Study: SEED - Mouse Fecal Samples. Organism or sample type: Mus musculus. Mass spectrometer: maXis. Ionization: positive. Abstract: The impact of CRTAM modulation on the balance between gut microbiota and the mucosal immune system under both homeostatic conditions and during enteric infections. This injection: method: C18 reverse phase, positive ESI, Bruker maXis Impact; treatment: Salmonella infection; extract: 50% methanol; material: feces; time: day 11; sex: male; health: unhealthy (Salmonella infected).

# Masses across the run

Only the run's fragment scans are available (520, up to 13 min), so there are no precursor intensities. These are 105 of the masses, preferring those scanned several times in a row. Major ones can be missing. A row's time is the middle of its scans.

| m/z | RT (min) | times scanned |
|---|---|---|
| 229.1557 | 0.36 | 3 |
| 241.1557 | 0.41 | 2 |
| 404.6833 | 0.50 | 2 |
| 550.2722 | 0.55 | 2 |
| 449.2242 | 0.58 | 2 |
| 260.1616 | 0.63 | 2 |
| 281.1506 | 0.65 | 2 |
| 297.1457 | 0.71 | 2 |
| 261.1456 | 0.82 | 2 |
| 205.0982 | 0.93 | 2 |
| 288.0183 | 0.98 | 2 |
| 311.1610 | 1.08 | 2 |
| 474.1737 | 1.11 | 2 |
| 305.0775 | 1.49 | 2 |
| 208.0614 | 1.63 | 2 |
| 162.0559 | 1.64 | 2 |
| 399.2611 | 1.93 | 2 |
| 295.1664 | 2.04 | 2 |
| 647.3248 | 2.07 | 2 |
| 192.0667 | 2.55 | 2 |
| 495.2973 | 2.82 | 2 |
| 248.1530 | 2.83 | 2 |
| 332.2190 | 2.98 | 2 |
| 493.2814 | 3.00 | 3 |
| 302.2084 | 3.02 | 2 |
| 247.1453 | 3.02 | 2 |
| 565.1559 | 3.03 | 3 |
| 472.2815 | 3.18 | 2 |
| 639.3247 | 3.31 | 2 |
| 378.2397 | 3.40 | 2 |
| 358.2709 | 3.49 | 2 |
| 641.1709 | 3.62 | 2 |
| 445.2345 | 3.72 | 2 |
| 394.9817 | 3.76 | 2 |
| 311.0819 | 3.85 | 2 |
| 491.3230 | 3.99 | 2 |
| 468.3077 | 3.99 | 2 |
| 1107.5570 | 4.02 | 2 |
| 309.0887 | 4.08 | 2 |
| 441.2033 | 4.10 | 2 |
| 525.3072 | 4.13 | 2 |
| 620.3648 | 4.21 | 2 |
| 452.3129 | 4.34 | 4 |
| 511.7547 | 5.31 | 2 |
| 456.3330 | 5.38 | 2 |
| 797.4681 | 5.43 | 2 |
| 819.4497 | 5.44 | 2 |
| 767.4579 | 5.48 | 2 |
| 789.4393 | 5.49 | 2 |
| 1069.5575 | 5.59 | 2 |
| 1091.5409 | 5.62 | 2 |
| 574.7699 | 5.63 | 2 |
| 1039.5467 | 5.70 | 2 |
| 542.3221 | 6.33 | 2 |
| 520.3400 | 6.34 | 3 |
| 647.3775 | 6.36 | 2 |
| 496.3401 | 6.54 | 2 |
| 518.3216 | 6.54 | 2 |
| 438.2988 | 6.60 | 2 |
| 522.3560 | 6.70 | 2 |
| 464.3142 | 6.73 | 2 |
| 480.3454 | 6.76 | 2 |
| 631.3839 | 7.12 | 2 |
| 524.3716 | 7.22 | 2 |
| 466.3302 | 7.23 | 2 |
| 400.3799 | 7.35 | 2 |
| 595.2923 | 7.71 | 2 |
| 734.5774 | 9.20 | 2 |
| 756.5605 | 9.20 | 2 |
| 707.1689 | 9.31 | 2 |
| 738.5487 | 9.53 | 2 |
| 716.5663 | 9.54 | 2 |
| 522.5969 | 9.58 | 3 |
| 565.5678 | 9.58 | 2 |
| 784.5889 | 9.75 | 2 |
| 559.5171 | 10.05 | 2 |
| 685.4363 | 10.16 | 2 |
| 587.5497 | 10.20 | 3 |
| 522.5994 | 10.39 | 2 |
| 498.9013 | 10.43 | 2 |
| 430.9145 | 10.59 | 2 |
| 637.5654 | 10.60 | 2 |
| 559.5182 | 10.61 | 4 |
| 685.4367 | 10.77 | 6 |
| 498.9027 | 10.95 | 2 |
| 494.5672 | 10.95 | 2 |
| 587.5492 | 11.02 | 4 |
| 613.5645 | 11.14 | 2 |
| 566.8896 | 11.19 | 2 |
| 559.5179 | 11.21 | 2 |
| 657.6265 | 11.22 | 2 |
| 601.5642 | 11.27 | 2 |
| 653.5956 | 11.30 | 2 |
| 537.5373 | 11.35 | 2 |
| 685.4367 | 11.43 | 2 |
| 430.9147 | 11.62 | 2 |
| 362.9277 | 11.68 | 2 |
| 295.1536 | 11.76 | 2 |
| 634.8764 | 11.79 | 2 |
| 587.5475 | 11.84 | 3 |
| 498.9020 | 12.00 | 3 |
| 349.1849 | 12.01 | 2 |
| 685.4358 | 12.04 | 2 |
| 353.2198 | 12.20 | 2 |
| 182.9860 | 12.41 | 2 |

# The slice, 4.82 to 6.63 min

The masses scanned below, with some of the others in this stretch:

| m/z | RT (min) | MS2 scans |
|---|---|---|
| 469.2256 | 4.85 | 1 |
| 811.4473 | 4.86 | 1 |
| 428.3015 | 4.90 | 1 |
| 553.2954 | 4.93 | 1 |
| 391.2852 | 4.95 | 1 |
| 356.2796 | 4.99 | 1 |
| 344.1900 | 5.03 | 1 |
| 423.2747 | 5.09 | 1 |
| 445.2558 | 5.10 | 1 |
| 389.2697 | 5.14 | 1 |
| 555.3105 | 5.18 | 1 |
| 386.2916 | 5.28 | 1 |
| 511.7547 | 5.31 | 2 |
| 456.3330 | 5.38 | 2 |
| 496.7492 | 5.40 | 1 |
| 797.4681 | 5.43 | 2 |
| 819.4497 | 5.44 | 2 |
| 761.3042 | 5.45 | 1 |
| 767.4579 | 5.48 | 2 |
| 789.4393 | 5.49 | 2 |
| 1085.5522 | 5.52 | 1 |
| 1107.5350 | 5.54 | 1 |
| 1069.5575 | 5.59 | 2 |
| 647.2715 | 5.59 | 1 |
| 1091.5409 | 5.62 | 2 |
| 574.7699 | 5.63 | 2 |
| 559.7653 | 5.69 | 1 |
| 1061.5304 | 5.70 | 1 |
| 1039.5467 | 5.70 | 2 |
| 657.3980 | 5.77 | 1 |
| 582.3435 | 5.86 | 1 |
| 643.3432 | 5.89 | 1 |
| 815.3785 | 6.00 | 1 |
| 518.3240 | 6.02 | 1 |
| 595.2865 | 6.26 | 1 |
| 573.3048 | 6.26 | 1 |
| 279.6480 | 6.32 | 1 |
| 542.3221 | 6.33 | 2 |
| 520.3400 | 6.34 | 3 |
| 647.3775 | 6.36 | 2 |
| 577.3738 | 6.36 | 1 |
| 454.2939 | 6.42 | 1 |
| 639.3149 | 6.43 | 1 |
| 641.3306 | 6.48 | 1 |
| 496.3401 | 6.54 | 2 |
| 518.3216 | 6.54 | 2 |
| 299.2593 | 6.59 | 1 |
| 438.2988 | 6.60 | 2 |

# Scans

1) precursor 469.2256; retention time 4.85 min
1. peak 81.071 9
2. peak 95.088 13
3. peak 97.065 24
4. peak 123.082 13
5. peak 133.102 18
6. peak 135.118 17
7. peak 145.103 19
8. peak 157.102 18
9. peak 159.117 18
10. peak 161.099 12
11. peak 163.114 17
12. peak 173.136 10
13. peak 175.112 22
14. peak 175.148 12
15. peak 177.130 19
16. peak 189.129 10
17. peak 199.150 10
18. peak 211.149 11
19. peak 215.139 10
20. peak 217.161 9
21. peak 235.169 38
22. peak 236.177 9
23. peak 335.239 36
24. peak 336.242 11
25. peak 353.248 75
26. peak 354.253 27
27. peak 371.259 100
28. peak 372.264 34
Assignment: C24H37O7S+; most likely C24H36O7S as [M+H]+. No structure assigned. Likely class: Steroids and steroid derivatives.
Annotated peaks:
371.259 C24H35O3+
235.169 C15H23O2+
217.161 C15H21O+
211.149 C16H19+
199.150 C15H19+
189.129 C13H17O+
177.130 C12H17O+
175.112 C12H15O+
173.136 C10H21S+
163.114 C11H15O+
159.117 C12H15+
157.102 C12H13+
145.103 C11H13+
135.118 C10H15+
133.102 C10H13+
123.082 C8H11O+
97.065 C6H9O+
81.071 C6H9+

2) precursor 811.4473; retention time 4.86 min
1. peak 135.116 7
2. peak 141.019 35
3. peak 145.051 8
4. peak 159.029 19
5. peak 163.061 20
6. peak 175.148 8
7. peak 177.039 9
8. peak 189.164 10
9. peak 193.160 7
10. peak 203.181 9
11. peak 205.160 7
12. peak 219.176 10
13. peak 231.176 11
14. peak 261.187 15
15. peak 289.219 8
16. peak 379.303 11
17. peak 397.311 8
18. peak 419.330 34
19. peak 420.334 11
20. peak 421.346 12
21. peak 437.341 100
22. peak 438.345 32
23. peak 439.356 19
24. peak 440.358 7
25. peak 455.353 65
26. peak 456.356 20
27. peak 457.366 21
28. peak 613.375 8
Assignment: C42H67O15+; most likely C42H66O15 as [M+H]+. No structure assigned.
Annotated peaks:
613.375 C36H53O8+
455.353 C30H47O3+
437.341 C30H45O2+
421.346 C30H45O+
419.330 C30H43O+
397.311 C27H41O2+
379.303 C27H39O+
289.219 C19H29O2+
261.187 C17H25O2+
231.176 C16H23O+
219.176 C15H23O+
205.160 C14H21O+
203.181 C15H23+
193.160 C13H21O+
189.164 C14H21+
177.039 C6H9O6+
175.148 C13H19+
163.061 C6H11O5+
159.029 C6H7O5+
145.051 C6H9O4+
141.019 C6H5O4+
Possible structures for C42H66O15 [M+H]+ (probability):
8% Azukisaponin III, CC1(C(=O)O)CCC2(C)CCC3(C)C(=CCC4C5(C)CCC(OC6OC(C(=O)O)C(O)C(O)C6OC6OC(CO)C(O)C(O)C6O)C(C)(CO)C5CCC43C)C2C1
5% Spinasaponin B, CC1(C)CCC2(C(=O)O)CCC3(C)C(=CCC4C5(C)CCC(OC6OC(C(=O)O)C(O)C(OC7OC(CO)C(O)C(O)C7O)C6O)C(C)(CO)C5CCC43C)C2C1
3% CC1(C)CCC2(C(=O)O)CCC3(C)C(=CCC4C5(C)CCC(OC6OC(C(=O)O)C(O)C(O)C6OC6OC(CO)C(O)C(O)C6O)C(C)(CO)C5CCC43C)C2C1
84% other

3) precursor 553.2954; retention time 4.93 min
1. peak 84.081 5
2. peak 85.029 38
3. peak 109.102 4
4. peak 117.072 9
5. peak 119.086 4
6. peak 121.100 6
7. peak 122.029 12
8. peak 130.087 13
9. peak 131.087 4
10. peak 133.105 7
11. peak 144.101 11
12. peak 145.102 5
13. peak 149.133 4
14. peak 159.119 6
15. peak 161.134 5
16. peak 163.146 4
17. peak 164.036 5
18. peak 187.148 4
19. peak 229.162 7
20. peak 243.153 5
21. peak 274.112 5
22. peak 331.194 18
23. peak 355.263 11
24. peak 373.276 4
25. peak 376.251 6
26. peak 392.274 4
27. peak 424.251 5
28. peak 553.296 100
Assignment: Mass differences fit C5H7NO3 to 424.251. Fragments with one fitting formula: 161.134 C12H17+, 131.087 C10H11+, 109.102 C8H13+, 85.029 C4H5O2+, 84.081 C5H10N+.

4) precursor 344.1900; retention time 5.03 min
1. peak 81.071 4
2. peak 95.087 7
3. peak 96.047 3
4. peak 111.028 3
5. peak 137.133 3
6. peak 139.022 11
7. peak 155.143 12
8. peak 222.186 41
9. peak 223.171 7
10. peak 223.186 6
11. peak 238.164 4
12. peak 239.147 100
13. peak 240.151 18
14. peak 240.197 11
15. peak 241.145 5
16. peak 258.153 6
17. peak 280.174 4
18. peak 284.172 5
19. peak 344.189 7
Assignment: Tentative composition C17H30NO4S+.
Annotated peaks:
344.189 C17H30NO4S+ (precursor)
284.172 C15H26NO2S+
258.153 C13H24NO2S+
241.145 C13H21O4+
240.197 C14H26NO2+
239.147 C14H23OS+
238.164 C14H24NS+
223.171 C14H23O2+
222.186 C14H24NO+
155.143 C10H19O+
139.022 C7H7OS+
95.087 C7H11+

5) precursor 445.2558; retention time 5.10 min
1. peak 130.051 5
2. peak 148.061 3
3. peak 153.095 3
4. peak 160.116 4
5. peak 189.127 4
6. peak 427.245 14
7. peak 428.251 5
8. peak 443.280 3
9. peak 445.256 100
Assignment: The ion is C24H38NaO6+. This scan alone may not settle the call.

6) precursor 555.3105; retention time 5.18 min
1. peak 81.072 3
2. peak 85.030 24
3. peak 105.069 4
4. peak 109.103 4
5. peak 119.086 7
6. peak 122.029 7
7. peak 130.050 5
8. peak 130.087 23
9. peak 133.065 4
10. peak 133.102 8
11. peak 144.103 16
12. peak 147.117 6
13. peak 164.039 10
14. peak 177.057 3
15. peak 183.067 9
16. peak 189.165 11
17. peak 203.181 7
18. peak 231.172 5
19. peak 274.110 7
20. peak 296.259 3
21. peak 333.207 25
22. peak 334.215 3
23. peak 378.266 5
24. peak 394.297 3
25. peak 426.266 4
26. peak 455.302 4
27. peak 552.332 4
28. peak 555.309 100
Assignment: Fragments with one fitting formula: 133.102 C10H13+, 109.103 C8H13+, 85.030 C4H5O2+. Ranked ion formulas (unconfirmed): C28H47N2O7S+ 0.09.

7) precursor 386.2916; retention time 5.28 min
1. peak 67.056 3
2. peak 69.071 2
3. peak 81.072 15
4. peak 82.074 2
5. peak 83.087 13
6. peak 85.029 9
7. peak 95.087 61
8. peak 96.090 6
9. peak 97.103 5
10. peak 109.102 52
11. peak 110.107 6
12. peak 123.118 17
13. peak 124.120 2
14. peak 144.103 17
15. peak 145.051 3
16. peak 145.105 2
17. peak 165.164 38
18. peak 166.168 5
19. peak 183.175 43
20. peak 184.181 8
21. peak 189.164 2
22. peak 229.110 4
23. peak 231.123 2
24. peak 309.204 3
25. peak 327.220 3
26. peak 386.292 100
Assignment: C21H40NO5+; most likely C21H39NO5 as [M+H]+. No structure assigned.
Annotated peaks:
386.292 C21H40NO5+ (precursor)
327.220 C18H31O5+
229.110 C11H17O5+
183.175 C12H23O+
165.164 C12H21+
145.051 C6H9O4+
144.103 C7H14NO2+
123.118 C9H15+
109.102 C8H13+
97.103 C7H13+
95.087 C7H11+
85.029 C4H5O2+
83.087 C6H11+
67.056 C5H7+

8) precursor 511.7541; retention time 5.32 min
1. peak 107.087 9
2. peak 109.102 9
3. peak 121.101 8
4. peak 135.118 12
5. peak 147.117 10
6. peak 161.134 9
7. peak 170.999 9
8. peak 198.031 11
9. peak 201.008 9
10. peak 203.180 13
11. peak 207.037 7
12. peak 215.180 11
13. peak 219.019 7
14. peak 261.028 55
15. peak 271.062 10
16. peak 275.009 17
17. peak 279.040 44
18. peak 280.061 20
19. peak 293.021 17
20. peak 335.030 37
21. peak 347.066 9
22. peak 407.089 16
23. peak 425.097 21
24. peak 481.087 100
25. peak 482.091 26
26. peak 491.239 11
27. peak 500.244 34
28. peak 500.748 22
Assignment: Fragments with one fitting formula: 161.134 C12H17+, 135.118 C10H15+, 109.102 C8H13+, 107.087 C8H11+.

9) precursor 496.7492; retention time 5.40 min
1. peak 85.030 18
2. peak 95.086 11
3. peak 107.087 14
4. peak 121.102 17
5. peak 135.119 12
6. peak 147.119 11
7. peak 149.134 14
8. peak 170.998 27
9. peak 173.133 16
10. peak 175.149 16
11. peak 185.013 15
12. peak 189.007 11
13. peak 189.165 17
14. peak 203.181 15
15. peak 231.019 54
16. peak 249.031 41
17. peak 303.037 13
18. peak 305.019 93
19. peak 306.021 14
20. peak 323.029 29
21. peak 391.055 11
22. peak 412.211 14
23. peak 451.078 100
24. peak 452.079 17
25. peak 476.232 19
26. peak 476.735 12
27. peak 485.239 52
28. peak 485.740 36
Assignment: Fragments with one fitting formula: 149.134 C11H17+, 147.119 C11H15+, 135.119 C10H15+, 107.087 C8H11+, 95.086 C7H11+, 85.030 C4H5O2+.

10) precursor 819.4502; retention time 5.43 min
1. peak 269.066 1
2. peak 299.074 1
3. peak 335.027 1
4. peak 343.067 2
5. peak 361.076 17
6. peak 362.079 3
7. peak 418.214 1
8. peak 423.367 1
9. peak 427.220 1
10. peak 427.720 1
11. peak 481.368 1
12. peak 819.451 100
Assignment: [M+Na]+ of C42H68O14; a weak lead is Soyasaponin III, CC1(C)CC(O)C2(C)CCC3(C)C(=CCC4C5(C)CCC(OC6OC(C(=O)O)C(O)C(O)C6OC6OC(CO)C(O)C(O)C6O)C(C)(CO)C5CCC43C)C2C1 or something close to it. Likely class: Prenol lipids.
Annotated peaks:
819.451 C42H68NaO14+ (precursor)
427.220 C18H35O11+
423.367 C30H47O+

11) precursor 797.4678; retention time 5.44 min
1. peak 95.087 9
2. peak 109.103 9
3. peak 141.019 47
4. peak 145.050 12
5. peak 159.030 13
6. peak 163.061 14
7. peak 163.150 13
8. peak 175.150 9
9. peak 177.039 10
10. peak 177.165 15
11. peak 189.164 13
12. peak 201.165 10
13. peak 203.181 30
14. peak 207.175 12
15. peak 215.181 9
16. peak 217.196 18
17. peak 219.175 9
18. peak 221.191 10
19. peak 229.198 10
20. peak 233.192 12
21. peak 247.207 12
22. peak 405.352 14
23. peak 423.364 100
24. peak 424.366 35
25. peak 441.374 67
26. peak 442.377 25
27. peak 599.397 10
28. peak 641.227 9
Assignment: Elutes with scan 10, and together they fit one molecule, C42H68O14, as [M+Na]+ there and [M+H]+ here. [M+H]+ of C42H68O14; a weak lead is Soyasaponin III, CC1(C)CC(O)C2(C)CCC3(C)C(=CCC4C5(C)CCC(OC6OC(C(=O)O)C(O)C(O)C6OC6OC(CO)C(O)C(O)C6O)C(C)(CO)C5CCC43C)C2C1 or something close to it. Likely class: Prenol lipids.
Annotated peaks:
599.397 C36H55O7+
441.374 C30H49O2+
423.364 C30H47O+
405.352 C30H45+
247.207 C17H27O+
233.192 C16H25O+
229.198 C17H25+
221.191 C15H25O+
219.175 C15H23O+
217.196 C16H25+
215.181 C16H23+
207.175 C14H23O+
203.181 C15H23+
201.165 C15H21+
189.164 C14H21+
177.165 C13H21+
177.039 C6H9O6+
175.150 C13H19+
163.150 C12H19+
163.061 C6H11O5+
159.030 C6H7O5+
145.050 C6H9O4+
141.019 C6H5O4+
109.103 C8H13+
95.087 C7H11+

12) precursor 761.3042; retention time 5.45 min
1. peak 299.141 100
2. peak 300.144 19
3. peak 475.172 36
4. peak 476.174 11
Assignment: [M+H]+ of C39H44N4O12; a weak lead is Bilirubin glucuronide, C=CC1=C(C)C(=Cc2[nH]c(Cc3[nH]c(C=C4NC(=O)C(C)=C4C=C)c(C)c3CCC(=O)O)c(CCC(=O)OC3OC(C(=O)O)C(O)C(O)C3O)c2C)NC1=O or something close to it. Likely class: Tetrapyrroles and derivatives.
Annotated peaks:
299.141 C17H19N2O3+
Possible structures for C39H44N4O12 [M+H]+ (probability):
23% Bilirubin glucuronide, C=CC1=C(C)C(=Cc2[nH]c(Cc3[nH]c(C=C4NC(=O)C(C)=C4C=C)c(C)c3CCC(=O)O)c(CCC(=O)OC3OC(C(=O)O)C(O)C(O)C3O)c2C)NC1=O
21% mono(glucosyluronic acid)bilirubin, C=CC1=C(C)C(=Cc2[nH]c(Cc3[nH]c(C=C4NC(=O)C(C)=C4C=C)c(C)c3CCC(=O)OC3OC(C(=O)O)C(O)C(O)C3O)c(CCC(=O)O)c2C)NC1=O
3% C=CC1=C(C)C(=Cc2[nH]c(Cc3[nH]c(C=C4NC(=O)C(C)=C4C=C)c(C)c3CCC(=O)O)c(CCC(=O)OC3C(O)C(O)OC(C(=O)O)C3O)c2C)NC1=O
3% C=CC1=C(C)C(=Cc2[nH]c(Cc3[nH]c(C=C4NC(=O)C(C)=C4C=C)c(C)c3CCC(=O)O)c(CCC(=O)OC3C(O)OC(C(=O)O)C(O)C3O)c2C)NC1=O
50% other

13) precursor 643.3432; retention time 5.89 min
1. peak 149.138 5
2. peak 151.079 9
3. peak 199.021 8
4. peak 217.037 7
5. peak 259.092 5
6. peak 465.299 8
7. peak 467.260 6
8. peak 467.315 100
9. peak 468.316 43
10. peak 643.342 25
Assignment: C34H52NaO10+; most likely C34H52O10 as [M+Na]+. No structure assigned.
Annotated peaks:
467.315 C28H44NaO4+
217.037 C8H9O7+
199.021 C6H8NaO6+

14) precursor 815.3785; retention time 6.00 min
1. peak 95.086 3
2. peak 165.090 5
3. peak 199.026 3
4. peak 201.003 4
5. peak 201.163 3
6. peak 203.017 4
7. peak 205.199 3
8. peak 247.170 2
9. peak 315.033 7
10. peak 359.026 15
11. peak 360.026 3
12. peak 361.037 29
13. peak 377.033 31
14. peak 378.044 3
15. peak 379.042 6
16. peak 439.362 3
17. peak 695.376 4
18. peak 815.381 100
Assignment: [M+Na]+ of C41H60O15; a weak lead is Betavulgaroside II, CC1(C)CCC2(C(=O)O)CCC3(C)C(=CCC4C5(C)CCC(OC6OC(C(=O)O)C7OC(O)(C(=O)O)C(OCC(=O)O)OC7C6O)C(C)(C)C5CCC43C)C2C1 or something close to it.
Annotated peaks:
815.381 C41H60NaO15+ (precursor)
695.376 C38H56NaO10+
439.362 C30H47O2+
203.017 C5H8NaO7+
199.026 C8H7O6+
165.090 C8H14NaO2+
95.086 C7H11+

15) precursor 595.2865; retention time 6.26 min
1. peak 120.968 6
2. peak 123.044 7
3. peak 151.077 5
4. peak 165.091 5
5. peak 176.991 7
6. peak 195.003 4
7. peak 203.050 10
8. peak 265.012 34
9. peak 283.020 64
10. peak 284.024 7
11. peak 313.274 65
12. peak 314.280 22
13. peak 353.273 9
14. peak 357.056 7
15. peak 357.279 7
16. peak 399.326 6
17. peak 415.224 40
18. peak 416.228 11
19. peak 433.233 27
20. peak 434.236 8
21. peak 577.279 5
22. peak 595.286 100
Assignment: Probably LPI 16:0, C25H49O12P, as [M+Na]+.
Annotated peaks:
595.286 C25H49NaO12P+ (precursor)
577.279 C25H47NaO11P+
415.224 C19H37NaO6P+
357.056 C9H19NaO11P+
353.273 C21H37O4+
313.274 C19H37O3+
195.003 C3H9NaO6P+
165.091 C10H13O2+
151.077 C9H11O2+
120.968 C2H2O4P+

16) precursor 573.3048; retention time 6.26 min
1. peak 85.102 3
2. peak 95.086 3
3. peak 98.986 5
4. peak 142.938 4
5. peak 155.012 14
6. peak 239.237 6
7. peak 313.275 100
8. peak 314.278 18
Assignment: Appears at about the same time as scan 15, and the two masses fit one molecule, C25H49O12P, as [M+Na]+ there and [M+H]+ here. Probably LPI 16:0, C25H49O12P, as [M+H]+.
Annotated peaks:
313.275 C19H37O3+
239.237 C16H31O+
155.012 C3H8O5P+
98.986 H4O4P+

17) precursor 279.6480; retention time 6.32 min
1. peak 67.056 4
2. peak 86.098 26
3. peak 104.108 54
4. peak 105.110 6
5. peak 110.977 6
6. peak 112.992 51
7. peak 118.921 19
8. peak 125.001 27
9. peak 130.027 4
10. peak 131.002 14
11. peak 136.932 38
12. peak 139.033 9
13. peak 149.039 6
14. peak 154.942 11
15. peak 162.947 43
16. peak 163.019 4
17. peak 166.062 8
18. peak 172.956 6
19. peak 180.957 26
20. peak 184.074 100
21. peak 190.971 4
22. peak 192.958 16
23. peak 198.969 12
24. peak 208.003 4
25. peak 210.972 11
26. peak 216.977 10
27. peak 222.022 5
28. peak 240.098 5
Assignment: Unassigned.

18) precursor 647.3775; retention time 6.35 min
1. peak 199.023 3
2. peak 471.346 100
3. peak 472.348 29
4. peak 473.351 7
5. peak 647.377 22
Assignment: C34H56NaO10+; most likely C34H56O10 as [M+Na]+. No structure assigned.
Annotated peaks:
647.377 C34H56NaO10+ (precursor)
471.346 C28H48NaO4+

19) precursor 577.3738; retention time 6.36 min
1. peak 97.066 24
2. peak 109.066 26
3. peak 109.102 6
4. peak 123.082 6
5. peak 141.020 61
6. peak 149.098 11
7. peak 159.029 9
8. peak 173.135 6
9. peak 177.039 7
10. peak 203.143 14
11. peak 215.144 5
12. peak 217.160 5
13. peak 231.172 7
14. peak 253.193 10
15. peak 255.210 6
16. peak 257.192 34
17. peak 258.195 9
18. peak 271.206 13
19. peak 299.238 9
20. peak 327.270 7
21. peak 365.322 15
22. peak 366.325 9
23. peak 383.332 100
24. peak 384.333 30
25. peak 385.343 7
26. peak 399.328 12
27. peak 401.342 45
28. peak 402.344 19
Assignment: C33H53O8+; most likely C33H52O8 as [M+H]+. No structure assigned. Likely class: Steroids and steroid derivatives.
Annotated peaks:
401.342 C27H45O2+
399.328 C27H43O2+
383.332 C27H43O+
365.322 C27H41+
327.270 C23H35O+
299.238 C21H31O+
271.206 C19H27O+
257.192 C18H25O+
255.210 C19H27+
217.160 C15H21O+
215.144 C15H19O+
203.143 C14H19O+
177.039 C6H9O6+
173.135 C13H17+
159.029 C6H7O5+
149.098 C10H13O+
141.020 C6H5O4+
123.082 C8H11O+
109.102 C8H13+
109.066 C7H9O+
97.066 C6H9O+

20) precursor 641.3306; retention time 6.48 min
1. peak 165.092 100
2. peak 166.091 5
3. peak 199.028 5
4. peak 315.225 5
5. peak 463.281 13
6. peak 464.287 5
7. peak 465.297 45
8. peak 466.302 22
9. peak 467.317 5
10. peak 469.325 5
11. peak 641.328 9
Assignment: Tentative composition C34H50NaO10+. This scan alone may not settle the call.
Annotated peaks:
641.328 C34H50NaO10+ (precursor)
465.297 C28H42NaO4+
463.281 C28H40NaO4+
165.092 C10H13O2+

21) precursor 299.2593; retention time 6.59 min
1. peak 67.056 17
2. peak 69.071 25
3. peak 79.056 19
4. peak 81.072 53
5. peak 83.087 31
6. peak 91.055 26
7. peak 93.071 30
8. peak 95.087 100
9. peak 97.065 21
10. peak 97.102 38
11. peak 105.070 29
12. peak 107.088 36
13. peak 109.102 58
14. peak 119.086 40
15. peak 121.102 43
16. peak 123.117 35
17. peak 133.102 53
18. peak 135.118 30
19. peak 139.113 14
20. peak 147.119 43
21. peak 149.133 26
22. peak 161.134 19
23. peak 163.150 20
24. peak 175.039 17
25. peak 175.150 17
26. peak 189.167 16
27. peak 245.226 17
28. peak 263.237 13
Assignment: A weak lead: FA 18:1;O, C18H34O3, [M+H]+.
Annotated peaks:
263.237 C18H31O+
245.226 C18H29+
163.150 C12H19+
161.134 C12H17+
149.133 C11H17+
147.119 C11H15+
139.113 C9H15O+
135.118 C10H15+
133.102 C10H13+
123.117 C9H15+
121.102 C9H13+
119.086 C9H11+
109.102 C8H13+
105.070 C8H9+
97.102 C7H13+
97.065 C6H9O+
95.087 C7H11+
93.071 C7H9+
91.055 C7H7+
83.087 C6H11+
81.072 C6H9+
79.056 C6H7+
69.071 C5H9+
67.056 C5H7+

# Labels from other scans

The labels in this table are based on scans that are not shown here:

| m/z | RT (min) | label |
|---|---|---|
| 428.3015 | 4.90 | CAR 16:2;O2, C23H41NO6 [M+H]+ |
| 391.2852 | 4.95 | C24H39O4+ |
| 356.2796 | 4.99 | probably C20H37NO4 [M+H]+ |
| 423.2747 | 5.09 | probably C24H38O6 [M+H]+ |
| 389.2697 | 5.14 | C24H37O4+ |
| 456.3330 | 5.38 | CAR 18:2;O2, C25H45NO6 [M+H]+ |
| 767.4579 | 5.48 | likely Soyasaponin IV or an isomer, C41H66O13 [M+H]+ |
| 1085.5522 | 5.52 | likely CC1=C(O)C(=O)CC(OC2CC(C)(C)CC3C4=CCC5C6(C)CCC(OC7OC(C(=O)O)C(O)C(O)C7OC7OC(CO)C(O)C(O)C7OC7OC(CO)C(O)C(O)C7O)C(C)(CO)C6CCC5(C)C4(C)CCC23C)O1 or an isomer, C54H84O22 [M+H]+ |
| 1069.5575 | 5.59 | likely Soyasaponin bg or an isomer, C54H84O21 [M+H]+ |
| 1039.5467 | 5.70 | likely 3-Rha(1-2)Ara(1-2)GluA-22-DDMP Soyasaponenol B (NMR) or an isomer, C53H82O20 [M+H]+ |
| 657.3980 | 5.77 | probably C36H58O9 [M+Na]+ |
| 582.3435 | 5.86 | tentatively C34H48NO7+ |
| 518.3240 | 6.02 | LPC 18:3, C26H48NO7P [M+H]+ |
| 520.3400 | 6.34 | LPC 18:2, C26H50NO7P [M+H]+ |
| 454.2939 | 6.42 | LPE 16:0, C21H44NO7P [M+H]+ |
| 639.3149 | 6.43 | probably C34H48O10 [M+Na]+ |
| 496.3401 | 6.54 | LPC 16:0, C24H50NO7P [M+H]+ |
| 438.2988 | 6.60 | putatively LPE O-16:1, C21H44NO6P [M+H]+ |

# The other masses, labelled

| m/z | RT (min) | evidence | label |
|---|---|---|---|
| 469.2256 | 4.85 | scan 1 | probably C24H36O7S [M+H]+ |
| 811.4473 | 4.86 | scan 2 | probably C42H66O15 [M+H]+ |
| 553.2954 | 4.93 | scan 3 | unassigned |
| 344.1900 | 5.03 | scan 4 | tentatively C17H30NO4S+ |
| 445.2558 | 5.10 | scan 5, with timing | probably [M+Na]+ of the molecule that gives 423.2747 (C24H38O6) |
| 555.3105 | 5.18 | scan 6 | unassigned |
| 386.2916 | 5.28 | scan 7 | probably C21H39NO5 [M+H]+ |
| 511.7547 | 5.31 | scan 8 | unassigned |
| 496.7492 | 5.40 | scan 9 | unassigned |
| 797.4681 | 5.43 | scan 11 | tentatively Soyasaponin III or an isomer, C42H68O14 [M+H]+ |
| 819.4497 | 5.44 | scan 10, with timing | probably [M+Na]+ of the molecule that gives 797.4681 (tentatively Soyasaponin III or an isomer) |
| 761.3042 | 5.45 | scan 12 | tentatively Bilirubin glucuronide or an isomer, C39H44N4O12 [M+H]+ |
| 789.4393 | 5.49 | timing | probably [M+Na]+ of the molecule that gives 767.4579 (likely Soyasaponin IV or an isomer) |
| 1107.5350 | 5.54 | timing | probably [M+Na]+ of the molecule that gives 1085.5522 (C54H84O22) |
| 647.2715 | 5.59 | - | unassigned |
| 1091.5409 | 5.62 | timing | probably [M+Na]+ of the molecule that gives 1069.5575 (likely Soyasaponin bg or an isomer) |
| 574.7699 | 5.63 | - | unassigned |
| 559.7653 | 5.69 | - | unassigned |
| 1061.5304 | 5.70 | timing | probably [M+Na]+ of the molecule that gives 1039.5467 (C53H82O20) |
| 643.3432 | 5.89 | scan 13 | probably C34H52O10 [M+Na]+ |
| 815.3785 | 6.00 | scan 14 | tentatively Betavulgaroside II or an isomer, C41H60O15 [M+Na]+ |
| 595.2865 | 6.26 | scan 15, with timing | probably [M+Na]+ of the molecule that gives 573.3048 (likely LPI 16:0) |
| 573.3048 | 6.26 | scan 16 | likely LPI 16:0, C25H49O12P [M+H]+ |
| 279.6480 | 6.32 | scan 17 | unassigned |
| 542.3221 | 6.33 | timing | probably [M+Na]+ of the molecule that gives 520.3400 (LPC 18:2) |
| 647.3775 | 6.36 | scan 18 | probably C34H56O10 [M+Na]+ |
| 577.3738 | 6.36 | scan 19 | probably C33H52O8 [M+H]+ |
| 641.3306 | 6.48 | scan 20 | tentatively C34H50NaO10+ |
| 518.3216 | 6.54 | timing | probably [M+Na]+ of the molecule that gives 496.3401 (LPC 16:0) |
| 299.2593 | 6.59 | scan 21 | tentatively FA 18:1;O, C18H34O3 [M+H]+ |

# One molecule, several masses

- At 5.09 min, 2 masses probably come from one molecule, C24H38O6: 423.2747 [M+H]+ and 445.2558 [M+Na]+.
- At 5.43 min, 2 masses probably come from one molecule, tentatively Soyasaponin III or an isomer (C42H68O14): 797.4681 [M+H]+ and 819.4497 [M+Na]+.
- At 5.48 min, 2 masses probably come from one molecule, likely Soyasaponin IV or an isomer (C41H66O13): 767.4579 [M+H]+ and 789.4393 [M+Na]+.
- At 5.52 min, 2 masses probably come from one molecule, likely CC1=C(O)C(=O)CC(OC2CC(C)(C)CC3C4=CCC5C6(C)CCC(OC7OC(C(=O)O)C(O)C(O)C7OC7OC(CO)C(O)C(O)C7OC7OC(CO)C(O)C(O)C7O)C(C)(CO)C6CCC5(C)C4(C)CCC23C)O1 or an isomer (C54H84O22): 1085.5522 [M+H]+ and 1107.5350 [M+Na]+.
- At 5.59 min, 2 masses probably come from one molecule, likely Soyasaponin bg or an isomer (C54H84O21): 1069.5575 [M+H]+ and 1091.5409 [M+Na]+.
- At 5.70 min, 2 masses probably come from one molecule, likely 3-Rha(1-2)Ara(1-2)GluA-22-DDMP Soyasaponenol B (NMR) or an isomer (C53H82O20): 1039.5467 [M+H]+ and 1061.5304 [M+Na]+.
- At 6.26 min, 2 masses probably come from one molecule, likely LPI 16:0 (C25H49O12P): 573.3048 [M+H]+ and 595.2865 [M+Na]+.
- At 6.34 min, 2 masses probably come from one molecule, LPC 18:2 (C26H50NO7P): 520.3400 [M+H]+ and 542.3221 [M+Na]+.
- At 6.54 min, 2 masses probably come from one molecule, LPC 16:0 (C24H50NO7P): 496.3401 [M+H]+ and 518.3216 [M+Na]+.